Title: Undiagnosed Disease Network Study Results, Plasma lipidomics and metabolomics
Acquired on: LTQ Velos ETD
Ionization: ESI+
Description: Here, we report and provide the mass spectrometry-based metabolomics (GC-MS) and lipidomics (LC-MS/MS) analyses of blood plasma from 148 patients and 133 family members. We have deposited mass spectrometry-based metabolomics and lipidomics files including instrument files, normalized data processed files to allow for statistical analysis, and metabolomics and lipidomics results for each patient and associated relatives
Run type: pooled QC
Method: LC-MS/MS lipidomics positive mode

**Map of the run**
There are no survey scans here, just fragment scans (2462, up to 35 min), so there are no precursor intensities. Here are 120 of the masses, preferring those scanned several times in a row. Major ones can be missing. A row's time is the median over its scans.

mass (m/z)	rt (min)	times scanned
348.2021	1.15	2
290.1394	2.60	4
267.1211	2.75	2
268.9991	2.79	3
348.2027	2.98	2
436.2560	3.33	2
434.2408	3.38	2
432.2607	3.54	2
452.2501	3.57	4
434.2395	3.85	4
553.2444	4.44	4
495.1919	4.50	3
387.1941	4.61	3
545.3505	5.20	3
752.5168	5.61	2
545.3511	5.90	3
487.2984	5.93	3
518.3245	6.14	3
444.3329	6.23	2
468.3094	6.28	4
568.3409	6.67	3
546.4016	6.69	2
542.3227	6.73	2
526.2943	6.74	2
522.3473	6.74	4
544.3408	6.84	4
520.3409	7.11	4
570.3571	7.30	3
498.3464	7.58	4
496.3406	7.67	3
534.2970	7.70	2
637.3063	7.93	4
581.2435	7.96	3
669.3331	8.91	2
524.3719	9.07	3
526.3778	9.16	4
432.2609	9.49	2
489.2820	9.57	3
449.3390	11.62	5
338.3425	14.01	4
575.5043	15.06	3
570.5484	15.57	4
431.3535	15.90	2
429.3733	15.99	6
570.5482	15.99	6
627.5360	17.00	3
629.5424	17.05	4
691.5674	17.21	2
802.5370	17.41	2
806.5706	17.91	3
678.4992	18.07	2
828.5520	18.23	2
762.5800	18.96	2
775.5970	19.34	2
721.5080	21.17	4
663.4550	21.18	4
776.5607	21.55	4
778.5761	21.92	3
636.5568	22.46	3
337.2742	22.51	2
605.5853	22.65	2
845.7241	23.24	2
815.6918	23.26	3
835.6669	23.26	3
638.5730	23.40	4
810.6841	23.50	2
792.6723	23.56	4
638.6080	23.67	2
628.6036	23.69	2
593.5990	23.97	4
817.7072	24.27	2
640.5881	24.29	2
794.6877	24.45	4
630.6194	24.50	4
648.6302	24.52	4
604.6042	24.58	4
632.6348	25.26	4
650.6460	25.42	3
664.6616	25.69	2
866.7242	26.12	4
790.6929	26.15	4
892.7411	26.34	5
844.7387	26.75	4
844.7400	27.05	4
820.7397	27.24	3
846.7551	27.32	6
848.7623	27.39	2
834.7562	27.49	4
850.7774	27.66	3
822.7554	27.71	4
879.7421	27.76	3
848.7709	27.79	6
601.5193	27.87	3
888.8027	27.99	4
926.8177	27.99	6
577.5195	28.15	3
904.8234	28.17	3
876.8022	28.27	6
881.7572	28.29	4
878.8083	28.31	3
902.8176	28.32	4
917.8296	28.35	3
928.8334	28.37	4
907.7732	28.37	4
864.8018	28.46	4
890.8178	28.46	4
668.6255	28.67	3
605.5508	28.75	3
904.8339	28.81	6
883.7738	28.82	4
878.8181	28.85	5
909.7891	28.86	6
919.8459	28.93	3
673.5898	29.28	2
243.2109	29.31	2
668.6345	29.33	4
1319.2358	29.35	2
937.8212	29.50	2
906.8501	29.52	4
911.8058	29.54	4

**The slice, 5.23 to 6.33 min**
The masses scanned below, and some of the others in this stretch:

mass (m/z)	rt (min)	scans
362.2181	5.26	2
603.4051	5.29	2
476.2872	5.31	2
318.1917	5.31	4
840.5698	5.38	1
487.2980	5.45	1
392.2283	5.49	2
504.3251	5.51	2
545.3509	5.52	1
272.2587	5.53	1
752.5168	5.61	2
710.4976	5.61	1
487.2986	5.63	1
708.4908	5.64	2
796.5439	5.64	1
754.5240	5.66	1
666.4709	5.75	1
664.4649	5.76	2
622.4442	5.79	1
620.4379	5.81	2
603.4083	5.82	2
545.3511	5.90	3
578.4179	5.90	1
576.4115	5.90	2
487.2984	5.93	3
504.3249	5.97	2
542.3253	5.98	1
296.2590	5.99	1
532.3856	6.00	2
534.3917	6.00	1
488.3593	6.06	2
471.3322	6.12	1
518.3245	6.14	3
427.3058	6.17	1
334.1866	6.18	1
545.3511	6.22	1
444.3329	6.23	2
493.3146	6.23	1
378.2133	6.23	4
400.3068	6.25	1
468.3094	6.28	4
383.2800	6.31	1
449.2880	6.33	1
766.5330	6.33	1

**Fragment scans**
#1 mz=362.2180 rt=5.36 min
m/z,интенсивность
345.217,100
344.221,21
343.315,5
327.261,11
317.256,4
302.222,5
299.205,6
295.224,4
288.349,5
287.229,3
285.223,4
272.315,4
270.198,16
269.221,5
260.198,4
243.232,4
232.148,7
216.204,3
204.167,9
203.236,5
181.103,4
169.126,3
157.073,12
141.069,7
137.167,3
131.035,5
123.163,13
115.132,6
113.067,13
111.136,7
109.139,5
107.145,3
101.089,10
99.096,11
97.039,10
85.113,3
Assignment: Ion formula C17H32NO7+; adduct and structure open. A better scan would help confirm this.

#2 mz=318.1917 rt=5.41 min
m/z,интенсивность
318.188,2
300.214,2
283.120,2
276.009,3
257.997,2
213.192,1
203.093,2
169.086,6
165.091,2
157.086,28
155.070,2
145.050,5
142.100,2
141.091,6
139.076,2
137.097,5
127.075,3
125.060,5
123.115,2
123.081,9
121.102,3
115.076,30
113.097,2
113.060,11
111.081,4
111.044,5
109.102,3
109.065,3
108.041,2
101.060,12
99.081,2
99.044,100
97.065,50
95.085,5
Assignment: Ion C15H28NO6+, likely [M+NH4]+ of C15H24O6; structure open. Confidence 0.88.
Ranked candidates for C15H24O6 [M+NH4]+:
- CC=COC1C(C2COC(C)(C)O2)OC2OC(C)(C)OC21 (0.11)
- none of these (0.89)
Peak assignments:
- 95.085 = C7H11+
- 97.065 = C6H9O+
- 99.044 = C5H7O2+
- 101.060 = C5H9O2+
- 111.044 = C6H7O2+
- 113.060 = C6H9O2+
- 115.076 = C6H11O2+
- 123.081 = C8H11O+
- 125.060 = C7H9O2+
- 137.097 = C9H13O+
- 141.091 = C8H13O2+
- 145.050 = C6H9O4+
- 157.086 = C8H13O3+
- 169.086 = C9H13O3+

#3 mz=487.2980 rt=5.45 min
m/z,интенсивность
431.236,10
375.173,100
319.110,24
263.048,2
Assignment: [M+H]+ of C29H43O4P; best candidate, uncertain: CC(C)(C)c1cc2c(c(C(C)(C)C)c1)OP(=O)(O)Oc1c(cc(C(C)(C)C)cc1C(C)(C)C)C2. Confidence 0.54. Likely class: Organic phosphoric acids and derivatives.
Ranked candidates for C29H43O4P [M+H]+:
- CC(C)(C)c1cc2c(c(C(C)(C)C)c1)OP(=O)(O)Oc1c(cc(C(C)(C)C)cc1C(C)(C)C)C2 (0.54)
- CC(C)(C)c1ccc2c(C(C)(C)C)c1Cc1c(C(C)(C)C)ccc(c1C(C)(C)C)OP(=O)(O)O2 (0.04)
- COP1(=O)Oc2c(cc(C(C)(C)C)cc2C(C)(C)C)-c2cc(C(C)(C)C)cc(C(C)(C)C)c2O1 (0.04)
- CC(C)(C)c1cc2c(c(C(C)(C)C)c1)Cc1c(cc(C(C)(C)C)cc1C(C)(C)C)OP(=O)(O)O2 (0.04)
- none of these (0.34)
Peak assignments:
- 319.110 = C17H20O4P+
- 375.173 = C21H28O4P+
- 431.236 = C25H36O4P+ loss of C4H8

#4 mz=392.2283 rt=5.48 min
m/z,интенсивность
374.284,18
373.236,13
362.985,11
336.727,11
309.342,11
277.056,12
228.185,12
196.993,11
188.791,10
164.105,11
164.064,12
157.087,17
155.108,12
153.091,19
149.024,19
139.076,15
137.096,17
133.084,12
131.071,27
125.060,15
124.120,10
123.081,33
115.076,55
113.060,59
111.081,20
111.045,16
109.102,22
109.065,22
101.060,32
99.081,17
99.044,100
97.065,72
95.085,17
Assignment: Best ion formula, uncertain: C18H34NO8+. Confidence 0.64.
Peak assignments:
- 95.085 = C7H11+
- 97.065 = C6H9O+
- 99.044 = C5H7O2+
- 99.081 = C6H11O+
- 101.060 = C5H9O2+
- 109.065 = C7H9O+
- 109.102 = C8H13+
- 111.045 = C6H7O2+
- 111.081 = C7H11O+
- 113.060 = C6H9O2+
- 115.076 = C6H11O2+
- 123.081 = C8H11O+
- 125.060 = C7H9O2+
- 131.071 = C6H11O3+
- 137.096 = C9H13O+
- 139.076 = C8H11O2+
- 149.024 = C8H5O3+
- 153.091 = C9H13O2+
- 157.087 = C8H13O3+

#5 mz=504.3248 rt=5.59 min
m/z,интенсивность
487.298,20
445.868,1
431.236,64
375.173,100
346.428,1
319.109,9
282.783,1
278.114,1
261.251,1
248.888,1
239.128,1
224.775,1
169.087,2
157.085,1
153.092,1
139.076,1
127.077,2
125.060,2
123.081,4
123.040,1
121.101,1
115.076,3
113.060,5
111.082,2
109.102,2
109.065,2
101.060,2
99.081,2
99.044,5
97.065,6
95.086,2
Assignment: Appears at about the same time as scan 3, and together they fit one molecule, C29H43O4P, as [M+H]+ there and [M+NH4]+ here. The ion is then C29H47NO4P+.
Ranked candidates for C29H43O4P [M+NH4]+:
- CC(C)(C)c1cc2c(c(C(C)(C)C)c1)OP(=O)(O)Oc1c(cc(C(C)(C)C)cc1C(C)(C)C)C2 (0.47)
- none of these (0.53)
Peak assignments:
- 97.065 = C6H9O+
- 123.081 = C8H11O+
- 319.109 = C17H20O4P+
- 375.173 = C21H28O4P+
- 431.236 = C25H36O4P+ loss of C4H11N
- 487.298 = C29H44O4P+ loss of NH3

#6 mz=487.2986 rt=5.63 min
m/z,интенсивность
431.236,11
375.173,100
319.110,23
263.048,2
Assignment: [M+H]+ of C29H43O4P; best candidate, uncertain: CC(C)(C)c1cc2c(c(C(C)(C)C)c1)OP(=O)(O)Oc1c(cc(C(C)(C)C)cc1C(C)(C)C)C2. Confidence 0.54. Likely class: Organic phosphoric acids and derivatives.
Ranked candidates for C29H43O4P [M+H]+:
- CC(C)(C)c1cc2c(c(C(C)(C)C)c1)OP(=O)(O)Oc1c(cc(C(C)(C)C)cc1C(C)(C)C)C2 (0.54)
- CC(C)(C)c1ccc2c(C(C)(C)C)c1Cc1c(C(C)(C)C)ccc(c1C(C)(C)C)OP(=O)(O)O2 (0.04)
- COP1(=O)Oc2c(cc(C(C)(C)C)cc2C(C)(C)C)-c2cc(C(C)(C)C)cc(C(C)(C)C)c2O1 (0.04)
- CC(C)(C)c1cc2c(c(C(C)(C)C)c1)Cc1c(cc(C(C)(C)C)cc1C(C)(C)C)OP(=O)(O)O2 (0.04)
- none of these (0.34)
Peak assignments:
- 319.110 = C17H20O4P+
- 375.173 = C21H28O4P+
- 431.236 = C25H36O4P+ loss of C4H8

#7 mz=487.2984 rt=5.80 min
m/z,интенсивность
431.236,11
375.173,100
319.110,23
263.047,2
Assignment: [M+H]+ of C29H43O4P; best candidate, uncertain: CC(C)(C)c1cc2c(c(C(C)(C)C)c1)OP(=O)(O)Oc1c(cc(C(C)(C)C)cc1C(C)(C)C)C2. Confidence 0.54.
Ranked candidates for C29H43O4P [M+H]+:
- CC(C)(C)c1cc2c(c(C(C)(C)C)c1)OP(=O)(O)Oc1c(cc(C(C)(C)C)cc1C(C)(C)C)C2 (0.54)
- CC(C)(C)c1ccc2c(C(C)(C)C)c1Cc1c(C(C)(C)C)ccc(c1C(C)(C)C)OP(=O)(O)O2 (0.04)
- COP1(=O)Oc2c(cc(C(C)(C)C)cc2C(C)(C)C)-c2cc(C(C)(C)C)cc(C(C)(C)C)c2O1 (0.04)
- CC(C)(C)c1cc2c(c(C(C)(C)C)c1)Cc1c(cc(C(C)(C)C)cc1C(C)(C)C)OP(=O)(O)O2 (0.04)
- none of these (0.34)
Peak assignments:
- 319.110 = C17H20O4P+
- 375.173 = C21H28O4P+
- 431.236 = C25H36O4P+ loss of C4H8

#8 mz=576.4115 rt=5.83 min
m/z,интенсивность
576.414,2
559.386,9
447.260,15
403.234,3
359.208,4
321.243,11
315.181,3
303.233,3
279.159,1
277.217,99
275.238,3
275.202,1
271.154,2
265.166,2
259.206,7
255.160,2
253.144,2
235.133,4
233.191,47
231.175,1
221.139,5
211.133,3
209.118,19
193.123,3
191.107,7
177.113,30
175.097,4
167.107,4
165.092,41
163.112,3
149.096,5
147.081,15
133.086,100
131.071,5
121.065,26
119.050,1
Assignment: [M+NH4]+ of C30H54O9; best candidate, uncertain: Anapoe-X-114, CC(C)(C)CC(C)(C)c1ccc(OCCOCCOCCOCCOCCOCCOCCOCCO)cc1. Confidence 0.61.
Ranked candidates for C30H54O9 [M+NH4]+:
- Anapoe-X-114, CC(C)(C)CC(C)(C)c1ccc(OCCOCCOCCOCCOCCOCCOCCOCCO)cc1 (0.61)
- none of these (0.39)
Peak assignments:
- 121.065 = C8H9O+
- 131.071 = C6H11O3+
- 133.086 = C6H13O3+
- 147.081 = C10H11O+
- 149.096 = C10H13O+
- 165.092 = C10H13O2+
- 177.113 = C8H17O4+
- 191.107 = C12H15O2+
- 209.118 = C12H17O3+
- 221.139 = C10H21O5+
- 233.191 = C16H25O+
- 259.206 = C18H27O+
- 277.217 = C18H29O2+
- 447.260 = C22H39O9+
- 559.386 = C30H55O9+ loss of NH3
- 576.414 = C30H58NO9+ precursor

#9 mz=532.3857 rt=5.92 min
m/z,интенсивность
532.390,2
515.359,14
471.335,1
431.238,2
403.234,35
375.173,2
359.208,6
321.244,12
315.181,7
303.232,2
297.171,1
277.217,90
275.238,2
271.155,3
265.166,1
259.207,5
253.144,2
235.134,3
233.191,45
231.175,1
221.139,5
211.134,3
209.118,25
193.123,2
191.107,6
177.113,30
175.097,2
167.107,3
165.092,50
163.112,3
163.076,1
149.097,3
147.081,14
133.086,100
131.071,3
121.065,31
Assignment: Likely CC(C)(C)CC(C)(C)c1ccc(OCCOCCOCCOCCOCCOCCOCCO)cc1 (C28H50O8, [M+NH4]+). Confidence 0.73.
Ranked candidates for C28H50O8 [M+NH4]+:
- CC(C)(C)CC(C)(C)c1ccc(OCCOCCOCCOCCOCCOCCOCCO)cc1 (0.73)
- none of these (0.27)
Peak assignments:
- 121.065 = C8H9O+
- 147.081 = C10H11O+
- 165.092 = C10H13O2+
- 191.107 = C12H15O2+
- 209.118 = C12H17O3+
- 233.191 = C16H25O+ (*CCOc1ccc(C(C)(C)CC(C)(C)C)cc1)
- 259.207 = C18H27O+
- 277.217 = C18H29O2+ (*CCOCCOc1ccc(C(C)(C)CC(C)(C)C)cc1)
- 315.181 = C16H27O6+
- 359.208 = C18H31O7+
- 403.234 = C20H35O8+ (*c1ccc(OCCOCCOCCOCCOCCOCCOCCO)cc1)
- 515.359 = C28H51O8+ loss of NH3
- 532.390 = C28H54NO8+ precursor

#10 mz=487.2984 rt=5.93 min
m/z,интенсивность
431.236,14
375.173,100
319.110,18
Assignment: [M+H]+ of C29H43O4P; best candidate, uncertain: CC(C)(C)c1cc2c(c(C(C)(C)C)c1)OP(=O)(O)Oc1c(cc(C(C)(C)C)cc1C(C)(C)C)C2. Confidence 0.53. Likely class: Organic phosphoric acids and derivatives.
Ranked candidates for C29H43O4P [M+H]+:
- CC(C)(C)c1cc2c(c(C(C)(C)C)c1)OP(=O)(O)Oc1c(cc(C(C)(C)C)cc1C(C)(C)C)C2 (0.53)
- CC(C)(C)c1ccc2c(C(C)(C)C)c1Cc1c(C(C)(C)C)ccc(c1C(C)(C)C)OP(=O)(O)O2 (0.04)
- COP1(=O)Oc2c(cc(C(C)(C)C)cc2C(C)(C)C)-c2cc(C(C)(C)C)cc(C(C)(C)C)c2O1 (0.04)
- CC(C)(C)c1cc2c(c(C(C)(C)C)c1)Cc1c(cc(C(C)(C)C)cc1C(C)(C)C)OP(=O)(O)O2 (0.04)
- none of these (0.35)
Peak assignments:
- 319.110 = C17H20O4P+
- 375.173 = C21H28O4P+
- 431.236 = C25H36O4P+ loss of C4H8

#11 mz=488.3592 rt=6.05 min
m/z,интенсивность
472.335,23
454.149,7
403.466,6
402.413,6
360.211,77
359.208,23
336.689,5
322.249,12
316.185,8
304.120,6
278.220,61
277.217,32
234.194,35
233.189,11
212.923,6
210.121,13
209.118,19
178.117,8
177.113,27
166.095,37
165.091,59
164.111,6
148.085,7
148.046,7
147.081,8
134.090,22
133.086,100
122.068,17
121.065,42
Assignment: [M+NH4]+ of C26H46O7; best candidate, uncertain: CC(C)(C)CC(C)(C)c1ccc(OCCOCCOCCOCCOCCOCCO)cc1.

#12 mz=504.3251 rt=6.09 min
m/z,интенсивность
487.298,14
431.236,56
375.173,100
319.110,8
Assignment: This mass peaks at the same time as that of scan 7, and the two masses fit one molecule, C29H43O4P, as [M+H]+ there and [M+NH4]+ here. That would make the ion C29H47NO4P+.
Ranked candidates for C29H43O4P [M+NH4]+:
- CC(C)(C)c1cc2c(c(C(C)(C)C)c1)OP(=O)(O)Oc1c(cc(C(C)(C)C)cc1C(C)(C)C)C2 (0.47)
- none of these (0.53)
Peak assignments:
- 319.110 = C17H20O4P+
- 375.173 = C21H28O4P+
- 431.236 = C25H36O4P+ loss of C4H11N
- 487.298 = C29H44O4P+ loss of NH3

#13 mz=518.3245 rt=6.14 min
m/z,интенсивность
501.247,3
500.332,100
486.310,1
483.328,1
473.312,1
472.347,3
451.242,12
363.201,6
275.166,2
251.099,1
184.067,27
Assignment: Ion formula C26H49NO7P+; adduct and structure open. A better scan would help confirm this. Much of the strong signal is not assigned to this ion.

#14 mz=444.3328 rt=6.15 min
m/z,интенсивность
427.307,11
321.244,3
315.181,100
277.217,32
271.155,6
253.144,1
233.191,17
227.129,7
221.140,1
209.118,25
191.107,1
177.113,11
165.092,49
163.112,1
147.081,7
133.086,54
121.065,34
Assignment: Likely CC(C)(C)CC(C)(C)c1ccc(OCCOCCOCCOCCOCCO)cc1 (C24H42O6, [M+NH4]+). Confidence 0.71.
Ranked candidates for C24H42O6 [M+NH4]+:
- CC(C)(C)CC(C)(C)c1ccc(OCCOCCOCCOCCOCCO)cc1 (0.71)
- CCCCCC(C)(C)c1ccc(OCCOCCOCCOCCOCCO)cc1 (0.04)
- none of these (0.25)
Peak assignments:
- 121.065 = C8H9O+
- 147.081 = C10H11O+
- 165.092 = C10H13O2+
- 209.118 = C12H17O3+
- 227.129 = C12H19O4+
- 233.191 = C16H25O+ (*CCOc1ccc(C(C)(C)CC(C)(C)C)cc1)
- 271.155 = C14H23O5+
- 315.181 = C16H27O6+ (*c1ccc(OCCOCCOCCOCCOCCO)cc1)
- 427.307 = C24H43O6+ loss of NH3

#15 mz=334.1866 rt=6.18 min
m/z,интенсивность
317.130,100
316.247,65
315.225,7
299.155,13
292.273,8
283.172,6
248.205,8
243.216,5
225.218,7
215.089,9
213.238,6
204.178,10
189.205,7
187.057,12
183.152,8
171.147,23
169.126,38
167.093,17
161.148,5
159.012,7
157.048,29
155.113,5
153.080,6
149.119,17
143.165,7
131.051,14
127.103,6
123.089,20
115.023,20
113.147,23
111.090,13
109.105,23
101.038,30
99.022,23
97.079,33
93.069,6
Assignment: Ion formula C15H28NO7+; adduct and structure open. A better scan would help confirm this.

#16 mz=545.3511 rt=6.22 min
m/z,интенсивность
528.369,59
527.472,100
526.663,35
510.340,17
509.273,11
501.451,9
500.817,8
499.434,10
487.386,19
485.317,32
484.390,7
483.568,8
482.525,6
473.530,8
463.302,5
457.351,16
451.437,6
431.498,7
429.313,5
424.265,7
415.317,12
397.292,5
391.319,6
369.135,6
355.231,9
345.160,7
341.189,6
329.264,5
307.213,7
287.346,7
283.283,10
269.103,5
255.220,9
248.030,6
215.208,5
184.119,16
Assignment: Best ion formula, uncertain: C31H50N2O4P+. This ion alone may not settle the call.

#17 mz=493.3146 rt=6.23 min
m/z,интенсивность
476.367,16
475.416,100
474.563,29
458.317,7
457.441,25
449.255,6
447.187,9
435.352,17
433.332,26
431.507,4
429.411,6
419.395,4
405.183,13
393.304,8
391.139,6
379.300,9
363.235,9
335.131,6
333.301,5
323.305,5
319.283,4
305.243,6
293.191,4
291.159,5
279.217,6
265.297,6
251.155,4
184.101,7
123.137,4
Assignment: Ion formula C26H46NaO7+; adduct and structure open. This ion alone may not settle the call.

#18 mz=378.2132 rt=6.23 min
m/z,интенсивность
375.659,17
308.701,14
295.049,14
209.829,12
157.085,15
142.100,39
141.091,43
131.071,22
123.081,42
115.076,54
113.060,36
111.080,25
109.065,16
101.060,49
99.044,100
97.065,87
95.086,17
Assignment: Candidate ion formulas, none certain: C17H32NO8+ 0.86. The first would be C17H28O8 as [M+NH4]+. Assuming C17H32NO8+: fragments: 157.085 C8H13O3+, 141.091 C8H13O2+, 131.071 C6H11O3+, 123.081 C8H11O+, 115.076 C6H11O2+, 113.060 C6H9O2+, 111.080 C7H11O+, 109.065 C7H9O+, 101.060 C5H9O2+, 99.044 C5H7O2+, 97.065 C6H9O+, 95.086 C7H11+. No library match.

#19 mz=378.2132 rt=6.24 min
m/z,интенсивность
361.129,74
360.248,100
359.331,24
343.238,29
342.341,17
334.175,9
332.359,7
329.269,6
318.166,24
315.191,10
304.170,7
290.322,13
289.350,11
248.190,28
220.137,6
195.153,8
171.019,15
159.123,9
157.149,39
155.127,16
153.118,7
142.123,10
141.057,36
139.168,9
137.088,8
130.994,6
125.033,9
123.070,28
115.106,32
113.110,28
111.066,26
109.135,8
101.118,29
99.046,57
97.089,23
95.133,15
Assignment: By mass alone: 142.123 C8H16NO+, 111.066 C4H7N4+. No confident formula. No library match.

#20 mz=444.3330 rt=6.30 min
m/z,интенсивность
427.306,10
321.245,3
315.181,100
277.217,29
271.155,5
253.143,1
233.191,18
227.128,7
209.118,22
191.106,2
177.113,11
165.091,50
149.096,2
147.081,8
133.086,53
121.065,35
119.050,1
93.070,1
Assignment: Likely CC(C)(C)CC(C)(C)c1ccc(OCCOCCOCCOCCOCCO)cc1 (C24H42O6, [M+NH4]+). Confidence 0.71.
Ranked candidates for C24H42O6 [M+NH4]+:
- CC(C)(C)CC(C)(C)c1ccc(OCCOCCOCCOCCOCCO)cc1 (0.71)
- CCCCCC(C)(C)c1ccc(OCCOCCOCCOCCOCCO)cc1 (0.04)
- none of these (0.25)
Peak assignments:
- 121.065 = C8H9O+
- 147.081 = C10H11O+
- 165.091 = C10H13O2+
- 209.118 = C12H17O3+
- 227.128 = C12H19O4+
- 233.191 = C16H25O+ (*CCOc1ccc(C(C)(C)CC(C)(C)C)cc1)
- 271.155 = C14H23O5+
- 315.181 = C16H27O6+ (*c1ccc(OCCOCCOCCOCCOCCO)cc1)
- 427.306 = C24H43O6+ loss of NH3

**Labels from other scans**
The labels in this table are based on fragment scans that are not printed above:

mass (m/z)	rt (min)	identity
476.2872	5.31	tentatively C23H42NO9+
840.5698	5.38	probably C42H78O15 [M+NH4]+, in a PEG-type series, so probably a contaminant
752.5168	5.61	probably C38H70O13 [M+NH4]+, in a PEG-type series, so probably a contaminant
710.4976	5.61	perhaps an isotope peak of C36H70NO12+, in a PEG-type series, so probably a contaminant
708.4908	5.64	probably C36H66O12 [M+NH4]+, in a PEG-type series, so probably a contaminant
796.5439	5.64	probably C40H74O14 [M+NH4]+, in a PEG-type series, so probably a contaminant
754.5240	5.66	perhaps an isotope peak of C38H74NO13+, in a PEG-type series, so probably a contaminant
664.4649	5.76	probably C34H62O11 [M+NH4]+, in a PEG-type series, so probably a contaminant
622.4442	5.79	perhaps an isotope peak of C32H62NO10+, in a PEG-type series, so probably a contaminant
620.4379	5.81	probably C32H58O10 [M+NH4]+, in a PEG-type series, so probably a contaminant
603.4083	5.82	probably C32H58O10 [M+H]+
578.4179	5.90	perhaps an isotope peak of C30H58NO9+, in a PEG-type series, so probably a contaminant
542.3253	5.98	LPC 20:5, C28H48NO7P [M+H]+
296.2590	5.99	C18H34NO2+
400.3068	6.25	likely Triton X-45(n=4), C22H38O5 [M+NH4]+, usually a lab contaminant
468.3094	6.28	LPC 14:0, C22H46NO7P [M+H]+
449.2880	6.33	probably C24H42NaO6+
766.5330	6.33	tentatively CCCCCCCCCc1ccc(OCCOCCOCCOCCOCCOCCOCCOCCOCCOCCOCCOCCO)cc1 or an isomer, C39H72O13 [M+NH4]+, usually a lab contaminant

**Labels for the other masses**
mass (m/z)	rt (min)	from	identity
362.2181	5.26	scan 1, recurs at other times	probably C17H32NO7+ (perhaps background, or a peak's tail)
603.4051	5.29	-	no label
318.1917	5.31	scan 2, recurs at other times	probably C15H24O6 [M+NH4]+ (perhaps background, or a peak's tail)
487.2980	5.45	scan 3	tentatively CC(C)(C)c1cc2c(c(C(C)(C)C)c1)OP(=O)(O)Oc1c(cc(C(C)(C)C)cc1C(C)(C)C)C2, C29H43O4P [M+H]+, usually a lab contaminant
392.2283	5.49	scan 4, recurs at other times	tentatively C18H34NO8+ (perhaps background, or a peak's tail)
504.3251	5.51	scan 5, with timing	probably [M+NH4]+ of the molecule that gives 487.2980 (C29H43O4P), usually a lab contaminant
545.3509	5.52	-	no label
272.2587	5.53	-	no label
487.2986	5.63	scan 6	tentatively CC(C)(C)c1cc2c(c(C(C)(C)C)c1)OP(=O)(O)Oc1c(cc(C(C)(C)C)cc1C(C)(C)C)C2, C29H43O4P [M+H]+, usually a lab contaminant
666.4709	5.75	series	probably an ethoxylated polymer, one of a series 44.026 Da apart in neutral mass
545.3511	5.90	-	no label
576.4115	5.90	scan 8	tentatively Anapoe-X-114, C30H54O9 [M+NH4]+, usually a lab contaminant
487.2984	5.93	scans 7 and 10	tentatively CC(C)(C)c1cc2c(c(C(C)(C)C)c1)OP(=O)(O)Oc1c(cc(C(C)(C)C)cc1C(C)(C)C)C2, C29H43O4P [M+H]+, usually a lab contaminant
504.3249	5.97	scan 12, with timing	probably [M+NH4]+ of the molecule that gives 487.2984 (C29H43O4P), usually a lab contaminant
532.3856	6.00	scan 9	likely CC(C)(C)CC(C)(C)c1ccc(OCCOCCOCCOCCOCCOCCOCCO)cc1, C28H50O8 [M+NH4]+, usually a lab contaminant
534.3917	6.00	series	probably an ethoxylated polymer, one of a series 44.026 Da apart in neutral mass
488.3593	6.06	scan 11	tentatively CC(C)(C)CC(C)(C)c1ccc(OCCOCCOCCOCCOCCOCCO)cc1, C26H46O7 [M+NH4]+, usually a lab contaminant
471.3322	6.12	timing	probably [M+H]+ of the molecule that gives 488.3593 (C26H46O7), usually a lab contaminant
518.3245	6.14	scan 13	probably C26H49NO7P+ (the spectrum may be mixed)
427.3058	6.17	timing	probably [M+H]+ of the molecule that gives 444.3329 (likely CC(C)(C)CC(C)(C)c1ccc(OCCOCCOCCOCCOCCO)cc1), usually a lab contaminant
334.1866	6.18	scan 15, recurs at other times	probably C15H28NO7+ (perhaps background, or a peak's tail)
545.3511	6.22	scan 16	tentatively C31H50N2O4P+
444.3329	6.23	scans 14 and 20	likely CC(C)(C)CC(C)(C)c1ccc(OCCOCCOCCOCCOCCO)cc1, C24H42O6 [M+NH4]+, usually a lab contaminant
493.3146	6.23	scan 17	probably C26H46NaO7+
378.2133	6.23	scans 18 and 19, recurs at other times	no label (perhaps background, or a peak's tail)
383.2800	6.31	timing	probably [M+H]+ of the molecule that gives 400.3068 (likely Triton X-45(n=4)), usually a lab contaminant

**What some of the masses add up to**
- At 5.45 min, 2 masses probably come from one molecule, tentatively CC(C)(C)c1cc2c(c(C(C)(C)C)c1)OP(=O)(O)Oc1c(cc(C(C)(C)C)cc1C(C)(C)C)C2 (C29H43O4P), usually a lab contaminant: 487.2980 [M+H]+ and 504.3251 [M+NH4]+.
- At 5.93 min, 2 masses probably come from one molecule, tentatively CC(C)(C)c1cc2c(c(C(C)(C)C)c1)OP(=O)(O)Oc1c(cc(C(C)(C)C)cc1C(C)(C)C)C2 (C29H43O4P), usually a lab contaminant: 487.2984 [M+H]+ and 504.3249 [M+NH4]+.
- At 6.06 min, 2 masses probably come from one molecule, tentatively CC(C)(C)CC(C)(C)c1ccc(OCCOCCOCCOCCOCCOCCO)cc1 (C26H46O7), usually a lab contaminant: 488.3593 [M+NH4]+ and 471.3322 [M+H]+.
- At 6.23 min, 2 masses probably come from one molecule, likely CC(C)(C)CC(C)(C)c1ccc(OCCOCCOCCOCCOCCO)cc1 (C24H42O6), usually a lab contaminant: 444.3329 [M+NH4]+ and 427.3058 [M+H]+.
- At 6.25 min, 2 masses probably come from one molecule, likely Triton X-45(n=4) (C22H38O5), usually a lab contaminant: 400.3068 [M+NH4]+ and 383.2800 [M+H]+.